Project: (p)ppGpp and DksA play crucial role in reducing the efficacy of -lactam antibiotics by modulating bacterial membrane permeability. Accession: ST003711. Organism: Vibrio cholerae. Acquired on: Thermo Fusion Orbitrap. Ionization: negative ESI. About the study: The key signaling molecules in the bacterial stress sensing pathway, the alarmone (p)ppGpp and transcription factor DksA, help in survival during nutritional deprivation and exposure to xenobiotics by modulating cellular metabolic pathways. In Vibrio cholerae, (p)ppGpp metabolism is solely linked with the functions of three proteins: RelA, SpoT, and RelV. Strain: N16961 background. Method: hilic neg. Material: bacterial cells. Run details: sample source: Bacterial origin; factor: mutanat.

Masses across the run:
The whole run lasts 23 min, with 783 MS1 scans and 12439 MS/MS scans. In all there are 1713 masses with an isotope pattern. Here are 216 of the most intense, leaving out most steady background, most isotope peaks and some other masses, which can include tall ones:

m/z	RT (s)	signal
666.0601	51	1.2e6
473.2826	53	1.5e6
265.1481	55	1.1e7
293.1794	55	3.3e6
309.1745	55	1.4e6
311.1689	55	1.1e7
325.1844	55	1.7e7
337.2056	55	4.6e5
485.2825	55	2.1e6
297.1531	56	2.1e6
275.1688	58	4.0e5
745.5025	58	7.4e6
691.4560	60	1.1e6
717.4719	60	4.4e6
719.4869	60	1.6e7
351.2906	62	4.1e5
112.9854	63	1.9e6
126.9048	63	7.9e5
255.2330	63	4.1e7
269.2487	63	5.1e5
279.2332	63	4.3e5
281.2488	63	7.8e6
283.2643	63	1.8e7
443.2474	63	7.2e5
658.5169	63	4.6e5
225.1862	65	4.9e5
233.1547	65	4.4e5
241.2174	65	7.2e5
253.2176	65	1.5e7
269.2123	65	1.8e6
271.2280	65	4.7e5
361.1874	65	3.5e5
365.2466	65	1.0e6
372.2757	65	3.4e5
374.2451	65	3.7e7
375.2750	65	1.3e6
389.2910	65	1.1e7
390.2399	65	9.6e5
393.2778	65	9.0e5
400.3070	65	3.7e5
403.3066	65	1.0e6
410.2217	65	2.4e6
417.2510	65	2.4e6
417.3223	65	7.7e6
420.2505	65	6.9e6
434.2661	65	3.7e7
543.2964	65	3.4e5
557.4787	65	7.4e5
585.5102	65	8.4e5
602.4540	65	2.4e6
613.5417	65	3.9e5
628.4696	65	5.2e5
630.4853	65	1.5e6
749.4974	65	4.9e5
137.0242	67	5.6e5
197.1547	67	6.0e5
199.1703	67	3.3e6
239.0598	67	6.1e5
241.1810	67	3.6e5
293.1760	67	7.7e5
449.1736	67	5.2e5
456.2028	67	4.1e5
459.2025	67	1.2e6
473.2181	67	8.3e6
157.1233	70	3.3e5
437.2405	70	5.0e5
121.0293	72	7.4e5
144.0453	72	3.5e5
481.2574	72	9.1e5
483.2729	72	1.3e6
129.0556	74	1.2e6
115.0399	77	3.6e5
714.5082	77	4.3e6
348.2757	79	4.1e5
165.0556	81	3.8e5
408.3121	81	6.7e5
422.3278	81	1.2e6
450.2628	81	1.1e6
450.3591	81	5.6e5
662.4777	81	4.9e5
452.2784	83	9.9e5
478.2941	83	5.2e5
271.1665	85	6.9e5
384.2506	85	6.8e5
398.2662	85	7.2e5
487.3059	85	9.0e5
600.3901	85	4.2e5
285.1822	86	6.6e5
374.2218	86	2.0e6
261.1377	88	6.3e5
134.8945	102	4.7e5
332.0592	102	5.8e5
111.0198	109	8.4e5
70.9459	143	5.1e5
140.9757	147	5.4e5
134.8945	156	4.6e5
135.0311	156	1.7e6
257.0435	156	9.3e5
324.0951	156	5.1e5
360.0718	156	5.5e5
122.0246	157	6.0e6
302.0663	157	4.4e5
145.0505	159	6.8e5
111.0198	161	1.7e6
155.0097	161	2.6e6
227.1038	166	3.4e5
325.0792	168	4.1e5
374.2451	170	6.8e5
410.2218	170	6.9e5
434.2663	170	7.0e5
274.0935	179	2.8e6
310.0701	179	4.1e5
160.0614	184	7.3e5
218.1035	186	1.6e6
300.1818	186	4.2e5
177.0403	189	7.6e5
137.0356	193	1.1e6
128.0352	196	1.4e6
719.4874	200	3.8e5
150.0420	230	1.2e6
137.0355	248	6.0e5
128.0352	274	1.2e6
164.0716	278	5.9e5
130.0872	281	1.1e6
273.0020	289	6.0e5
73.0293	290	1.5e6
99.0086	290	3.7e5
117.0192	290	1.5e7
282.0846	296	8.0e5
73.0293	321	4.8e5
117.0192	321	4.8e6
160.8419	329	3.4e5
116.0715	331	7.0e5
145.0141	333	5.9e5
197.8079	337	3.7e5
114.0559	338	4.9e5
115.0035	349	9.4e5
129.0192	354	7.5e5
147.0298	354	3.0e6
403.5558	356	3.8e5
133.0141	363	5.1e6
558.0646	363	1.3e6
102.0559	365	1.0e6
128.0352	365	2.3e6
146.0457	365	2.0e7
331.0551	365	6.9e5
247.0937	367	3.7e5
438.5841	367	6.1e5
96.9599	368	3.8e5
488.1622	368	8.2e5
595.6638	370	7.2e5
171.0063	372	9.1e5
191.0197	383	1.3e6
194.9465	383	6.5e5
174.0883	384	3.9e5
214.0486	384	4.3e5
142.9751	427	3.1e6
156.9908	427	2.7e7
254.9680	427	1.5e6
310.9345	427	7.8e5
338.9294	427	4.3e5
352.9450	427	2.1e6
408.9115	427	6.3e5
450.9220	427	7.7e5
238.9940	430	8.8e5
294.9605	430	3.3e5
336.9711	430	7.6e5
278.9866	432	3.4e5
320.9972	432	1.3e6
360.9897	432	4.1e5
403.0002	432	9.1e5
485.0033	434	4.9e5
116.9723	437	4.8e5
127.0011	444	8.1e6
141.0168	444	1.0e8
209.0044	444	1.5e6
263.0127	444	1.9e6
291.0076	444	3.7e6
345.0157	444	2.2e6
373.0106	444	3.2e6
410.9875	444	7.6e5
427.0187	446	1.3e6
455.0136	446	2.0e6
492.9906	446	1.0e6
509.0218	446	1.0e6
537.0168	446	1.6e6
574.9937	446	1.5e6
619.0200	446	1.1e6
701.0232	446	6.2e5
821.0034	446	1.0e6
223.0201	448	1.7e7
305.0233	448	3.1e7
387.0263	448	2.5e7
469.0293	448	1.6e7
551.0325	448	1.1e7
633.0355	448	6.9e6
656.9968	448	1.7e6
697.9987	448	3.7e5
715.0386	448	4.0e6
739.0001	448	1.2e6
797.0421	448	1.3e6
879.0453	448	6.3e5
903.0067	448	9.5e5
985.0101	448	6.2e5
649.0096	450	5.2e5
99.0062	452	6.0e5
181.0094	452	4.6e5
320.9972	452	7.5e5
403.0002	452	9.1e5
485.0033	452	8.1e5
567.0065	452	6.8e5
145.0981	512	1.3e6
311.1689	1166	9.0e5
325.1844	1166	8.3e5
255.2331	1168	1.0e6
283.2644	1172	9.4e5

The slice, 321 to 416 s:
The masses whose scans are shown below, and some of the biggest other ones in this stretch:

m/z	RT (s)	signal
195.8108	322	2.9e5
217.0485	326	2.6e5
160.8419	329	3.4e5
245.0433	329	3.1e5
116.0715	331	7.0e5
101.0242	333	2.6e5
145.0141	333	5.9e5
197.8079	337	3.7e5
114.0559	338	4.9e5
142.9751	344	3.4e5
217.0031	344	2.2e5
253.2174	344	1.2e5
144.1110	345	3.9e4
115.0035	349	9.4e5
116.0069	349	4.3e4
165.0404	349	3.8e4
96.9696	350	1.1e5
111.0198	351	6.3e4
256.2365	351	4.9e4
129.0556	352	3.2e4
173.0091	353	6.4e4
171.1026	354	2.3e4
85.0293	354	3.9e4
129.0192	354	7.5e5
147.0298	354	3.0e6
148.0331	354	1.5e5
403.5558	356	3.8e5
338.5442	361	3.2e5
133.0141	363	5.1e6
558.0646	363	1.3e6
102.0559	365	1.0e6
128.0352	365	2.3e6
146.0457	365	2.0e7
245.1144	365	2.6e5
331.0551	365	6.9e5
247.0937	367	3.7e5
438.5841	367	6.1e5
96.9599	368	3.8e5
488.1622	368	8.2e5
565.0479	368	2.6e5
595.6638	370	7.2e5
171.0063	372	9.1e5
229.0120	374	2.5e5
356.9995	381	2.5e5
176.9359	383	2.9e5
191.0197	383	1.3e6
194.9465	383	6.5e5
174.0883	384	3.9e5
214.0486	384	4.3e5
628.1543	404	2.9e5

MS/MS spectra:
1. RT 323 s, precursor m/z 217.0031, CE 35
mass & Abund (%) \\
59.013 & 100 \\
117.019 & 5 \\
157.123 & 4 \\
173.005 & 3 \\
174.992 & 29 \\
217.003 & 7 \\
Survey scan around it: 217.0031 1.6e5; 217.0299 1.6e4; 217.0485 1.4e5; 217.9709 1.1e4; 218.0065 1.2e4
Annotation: Formula candidates: C4H11O6P2-, score 0.17. The spectrum may be mixed.

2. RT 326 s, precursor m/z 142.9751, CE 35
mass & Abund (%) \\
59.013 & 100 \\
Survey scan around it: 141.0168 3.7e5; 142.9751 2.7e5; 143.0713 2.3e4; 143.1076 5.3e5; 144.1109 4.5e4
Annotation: Best ion formula, uncertain: C2H4ClO5-. Another ion of the same compound would help confirm this. Confidence 0.83. The spectrum may be mixed.

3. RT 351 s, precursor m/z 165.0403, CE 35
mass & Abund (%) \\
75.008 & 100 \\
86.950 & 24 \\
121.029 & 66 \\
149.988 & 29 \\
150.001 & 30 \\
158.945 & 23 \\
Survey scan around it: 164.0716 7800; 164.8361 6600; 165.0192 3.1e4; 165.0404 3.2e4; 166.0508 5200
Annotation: Best ion formula, uncertain: C5H9O6-. Some main peaks are unassigned, so the spectrum may be mixed. The spectrum may be mixed.

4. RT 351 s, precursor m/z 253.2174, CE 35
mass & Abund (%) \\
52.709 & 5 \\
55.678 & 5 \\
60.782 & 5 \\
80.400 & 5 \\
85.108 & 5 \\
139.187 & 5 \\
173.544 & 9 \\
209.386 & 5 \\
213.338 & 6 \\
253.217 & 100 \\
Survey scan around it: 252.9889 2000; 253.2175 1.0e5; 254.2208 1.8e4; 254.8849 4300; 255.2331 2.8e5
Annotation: Best ion formula, uncertain: C16H29O2-. A better scan would help confirm this.

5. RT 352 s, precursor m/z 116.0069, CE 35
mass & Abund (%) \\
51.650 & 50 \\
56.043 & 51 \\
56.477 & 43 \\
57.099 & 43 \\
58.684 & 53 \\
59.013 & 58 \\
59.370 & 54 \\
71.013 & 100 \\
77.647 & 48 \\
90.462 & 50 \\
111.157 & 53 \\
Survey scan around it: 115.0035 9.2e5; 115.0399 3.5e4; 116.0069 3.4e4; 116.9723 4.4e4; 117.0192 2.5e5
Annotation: Best ion formula, uncertain: C4H3O4-. What was isolated is the M+1 isotope of that ion. The spectrum may be mixed.

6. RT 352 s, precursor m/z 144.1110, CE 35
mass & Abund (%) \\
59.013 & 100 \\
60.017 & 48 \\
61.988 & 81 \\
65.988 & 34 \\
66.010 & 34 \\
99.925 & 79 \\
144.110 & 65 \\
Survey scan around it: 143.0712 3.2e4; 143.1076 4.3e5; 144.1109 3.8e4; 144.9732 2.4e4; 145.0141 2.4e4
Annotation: Best ion formula, uncertain: C8H15O2-. What was isolated is the M+1 isotope of that ion.

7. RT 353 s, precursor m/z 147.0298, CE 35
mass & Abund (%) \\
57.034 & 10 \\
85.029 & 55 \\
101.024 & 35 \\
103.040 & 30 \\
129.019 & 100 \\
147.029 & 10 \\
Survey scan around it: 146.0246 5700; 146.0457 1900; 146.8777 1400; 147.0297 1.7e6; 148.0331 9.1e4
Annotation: 2-Hydroxyglutaric acid, C5H8O5, [M-H]-, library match (level 2). SMILES OC(=O)CCC(O)C(=O)O The spectrum does not separate it from 3-Hydroxyglutaric acid (O=C(O)CC(O)CC(=O)O).
Annotated peaks: 147.029 = C5H7O5- (precursor); 129.019 = C5H5O4- (loss of H2O); 103.040 = C4H7O3- (loss of CO2); 101.024 = C4H5O3- (loss of CH2O2); 85.029 = C4H5O2- (loss of CH2O3); 57.034 = C3H5O- (loss of C2H2O4)

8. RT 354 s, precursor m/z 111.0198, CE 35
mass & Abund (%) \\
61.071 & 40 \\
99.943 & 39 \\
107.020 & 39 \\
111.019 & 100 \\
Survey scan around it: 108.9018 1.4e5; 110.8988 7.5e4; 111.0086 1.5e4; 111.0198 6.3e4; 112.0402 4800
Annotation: Likely inorganic or metal-containing ion. A better scan would help confirm this. Confidence 0.78. The spectrum may be mixed.

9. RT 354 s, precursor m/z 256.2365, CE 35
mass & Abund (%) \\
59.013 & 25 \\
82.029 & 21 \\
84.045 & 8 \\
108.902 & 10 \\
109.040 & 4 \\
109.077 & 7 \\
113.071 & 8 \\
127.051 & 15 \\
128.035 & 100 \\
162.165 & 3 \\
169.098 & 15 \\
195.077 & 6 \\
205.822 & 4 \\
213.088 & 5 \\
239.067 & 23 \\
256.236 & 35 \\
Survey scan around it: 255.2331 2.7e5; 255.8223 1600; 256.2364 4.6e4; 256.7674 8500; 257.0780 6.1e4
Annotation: Composition C16H31O2-; not identified further. What was isolated is the M+1 isotope of that ion.

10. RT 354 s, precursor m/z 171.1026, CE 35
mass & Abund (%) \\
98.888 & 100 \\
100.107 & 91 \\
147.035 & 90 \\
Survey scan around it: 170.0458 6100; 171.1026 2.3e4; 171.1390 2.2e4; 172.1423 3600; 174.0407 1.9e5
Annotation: Best ion formula, uncertain: C9H15O3-. Some main peaks are unassigned, so the spectrum may be mixed. The spectrum may be mixed.

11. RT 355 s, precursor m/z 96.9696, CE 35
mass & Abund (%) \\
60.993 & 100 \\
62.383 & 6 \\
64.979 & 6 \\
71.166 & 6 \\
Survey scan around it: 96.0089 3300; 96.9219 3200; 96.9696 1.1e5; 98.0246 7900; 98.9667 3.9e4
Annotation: Best ion formula, uncertain: CH2ClO3-. A better scan would help confirm this. Confidence 0.88.
Annotated peaks: 60.993 = CHO3- (loss of HCl)
Chance of each structure: chloromethanetriol, OC(O)(O)Cl as [M-H]- (0.21); Carbonic acid, O=C(O)O as [M+Cl]- (0.12); other (0.67)

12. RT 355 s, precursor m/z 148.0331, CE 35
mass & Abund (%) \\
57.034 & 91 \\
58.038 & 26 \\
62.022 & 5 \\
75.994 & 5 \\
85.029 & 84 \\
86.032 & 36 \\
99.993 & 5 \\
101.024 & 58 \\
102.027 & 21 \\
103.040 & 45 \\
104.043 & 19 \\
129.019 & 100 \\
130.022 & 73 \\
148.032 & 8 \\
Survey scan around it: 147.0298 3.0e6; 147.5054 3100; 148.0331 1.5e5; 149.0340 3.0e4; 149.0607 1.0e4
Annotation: Composition C5H7O5-; not identified further. What was isolated is the M+1 isotope of that ion. Confidence 0.92.

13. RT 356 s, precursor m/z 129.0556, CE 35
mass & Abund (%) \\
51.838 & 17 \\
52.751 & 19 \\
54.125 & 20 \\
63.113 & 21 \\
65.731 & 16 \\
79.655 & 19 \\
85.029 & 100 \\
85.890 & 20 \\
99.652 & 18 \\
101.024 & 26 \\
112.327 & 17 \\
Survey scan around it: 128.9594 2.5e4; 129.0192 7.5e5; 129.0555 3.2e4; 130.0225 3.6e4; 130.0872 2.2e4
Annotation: Composition C6H9O3-; not identified further. Some main peaks are unassigned, so the spectrum may be mixed. The spectrum may be mixed.

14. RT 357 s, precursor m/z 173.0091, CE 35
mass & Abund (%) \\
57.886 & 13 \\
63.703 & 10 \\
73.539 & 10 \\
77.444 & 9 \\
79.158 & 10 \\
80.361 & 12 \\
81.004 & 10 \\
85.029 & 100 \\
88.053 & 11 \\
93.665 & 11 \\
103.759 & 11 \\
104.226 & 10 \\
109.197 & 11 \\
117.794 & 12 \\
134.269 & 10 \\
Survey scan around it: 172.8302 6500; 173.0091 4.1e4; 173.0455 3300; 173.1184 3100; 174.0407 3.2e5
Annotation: Composition C6H5O6-; not identified further. Some main peaks are unassigned, so the spectrum may be mixed.

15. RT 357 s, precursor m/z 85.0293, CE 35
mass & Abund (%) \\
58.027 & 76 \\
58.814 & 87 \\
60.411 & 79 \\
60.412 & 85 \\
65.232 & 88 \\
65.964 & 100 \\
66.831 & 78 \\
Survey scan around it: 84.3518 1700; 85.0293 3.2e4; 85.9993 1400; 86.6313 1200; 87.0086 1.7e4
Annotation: Elutes with scan 7, whose fragments include this mass, so it may be a piece broken off in the ion source. From this scan alone: Best ion formula, uncertain: C4H5O2-. Possibly formed in the source. Some main peaks are unassigned, so the spectrum may be mixed.

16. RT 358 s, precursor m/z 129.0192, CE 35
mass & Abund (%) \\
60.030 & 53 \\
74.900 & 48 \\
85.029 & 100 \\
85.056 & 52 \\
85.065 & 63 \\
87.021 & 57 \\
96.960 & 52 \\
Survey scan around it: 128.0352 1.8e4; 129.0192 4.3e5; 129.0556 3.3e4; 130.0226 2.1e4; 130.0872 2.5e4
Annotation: Comes out with scan 7, and together they fit one molecule, C5H8O5, as [M-H]- there and [M-H-H2O]- here. So this ion is probably C5H5O4-.

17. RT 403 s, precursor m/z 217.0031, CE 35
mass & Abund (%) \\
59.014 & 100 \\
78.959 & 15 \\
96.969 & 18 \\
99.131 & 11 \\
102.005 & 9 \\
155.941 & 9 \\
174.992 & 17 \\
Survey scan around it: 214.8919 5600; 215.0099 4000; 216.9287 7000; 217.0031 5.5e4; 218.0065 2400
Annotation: Likely inorganic or metal-containing ion. A better scan would help confirm this. Confidence 0.78.

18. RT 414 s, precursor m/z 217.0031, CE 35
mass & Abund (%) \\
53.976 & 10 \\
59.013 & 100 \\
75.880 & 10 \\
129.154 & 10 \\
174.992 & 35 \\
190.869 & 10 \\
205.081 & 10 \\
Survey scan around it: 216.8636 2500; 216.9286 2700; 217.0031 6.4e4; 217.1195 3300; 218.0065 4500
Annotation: Losses from the precursor: C2H2O to 174.992. Formula candidates: C4H11O6P2-, score 0.20.

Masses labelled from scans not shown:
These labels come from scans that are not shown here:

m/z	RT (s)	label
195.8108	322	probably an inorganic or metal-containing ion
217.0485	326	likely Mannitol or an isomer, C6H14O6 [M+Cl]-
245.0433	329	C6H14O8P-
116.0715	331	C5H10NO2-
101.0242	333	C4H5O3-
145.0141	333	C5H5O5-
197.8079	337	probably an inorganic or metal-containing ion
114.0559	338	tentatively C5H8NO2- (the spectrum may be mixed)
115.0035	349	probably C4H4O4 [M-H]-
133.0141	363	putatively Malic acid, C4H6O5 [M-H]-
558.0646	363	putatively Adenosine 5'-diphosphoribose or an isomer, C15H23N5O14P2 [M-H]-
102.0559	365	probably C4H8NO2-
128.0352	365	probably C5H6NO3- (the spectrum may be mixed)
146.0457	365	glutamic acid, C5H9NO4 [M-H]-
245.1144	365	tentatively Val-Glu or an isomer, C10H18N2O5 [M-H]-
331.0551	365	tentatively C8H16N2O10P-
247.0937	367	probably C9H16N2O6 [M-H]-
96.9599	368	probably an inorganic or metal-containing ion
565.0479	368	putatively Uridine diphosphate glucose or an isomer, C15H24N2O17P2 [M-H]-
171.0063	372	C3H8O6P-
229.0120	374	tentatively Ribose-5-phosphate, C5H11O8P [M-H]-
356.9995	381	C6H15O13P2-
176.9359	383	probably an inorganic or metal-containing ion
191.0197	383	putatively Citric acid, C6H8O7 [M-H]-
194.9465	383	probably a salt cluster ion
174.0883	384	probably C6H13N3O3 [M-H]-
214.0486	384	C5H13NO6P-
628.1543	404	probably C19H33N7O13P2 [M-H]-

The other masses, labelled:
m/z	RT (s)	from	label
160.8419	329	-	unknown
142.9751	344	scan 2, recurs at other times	tentatively C2H4ClO5- (the spectrum may be mixed) (perhaps background, or a peak's tail)
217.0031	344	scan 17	probably an inorganic or metal-containing ion
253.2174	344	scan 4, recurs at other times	tentatively C16H29O2- (perhaps background, or a peak's tail)
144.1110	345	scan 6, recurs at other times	perhaps an isotope peak of C8H15O2- (perhaps background, or a peak's tail)
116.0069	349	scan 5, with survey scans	probably an isotope peak of 115.0035
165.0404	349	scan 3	tentatively C5H9O6- (the spectrum may be mixed)
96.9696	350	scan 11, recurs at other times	tentatively CH2ClO3- (perhaps background, or a peak's tail)
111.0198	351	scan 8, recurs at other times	probably an inorganic or metal-containing ion (perhaps background, or a peak's tail)
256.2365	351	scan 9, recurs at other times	perhaps an isotope peak of C16H31O2- (perhaps background, or a peak's tail)
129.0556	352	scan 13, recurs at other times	probably C6H9O3- (the spectrum may be mixed) (perhaps background, or a peak's tail)
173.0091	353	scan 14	probably C6H5O6- (the spectrum may be mixed)
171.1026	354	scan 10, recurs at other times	tentatively C9H15O3- (the spectrum may be mixed) (perhaps background, or a peak's tail)
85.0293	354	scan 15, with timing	C4H5O2-, probably an in-source fragment of the molecule that gives 147.0298 (putatively 2-Hydroxyglutaric acid or an isomer)
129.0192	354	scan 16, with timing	probably [M-H-H2O]- of the molecule that gives 147.0298 (putatively 2-Hydroxyglutaric acid or an isomer)
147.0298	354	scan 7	putatively 2-Hydroxyglutaric acid or an isomer, C5H8O5 [M-H]-
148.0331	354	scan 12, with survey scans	probably an isotope peak of 147.0298
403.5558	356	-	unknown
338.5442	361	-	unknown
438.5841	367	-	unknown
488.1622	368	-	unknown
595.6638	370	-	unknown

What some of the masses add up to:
- At 354 s, 3 masses probably come from one molecule, putatively 2-Hydroxyglutaric acid or an isomer (C5H8O5): 147.0298 [M-H]-, 129.0192 [M-H-H2O]- and 85.0293 fragment.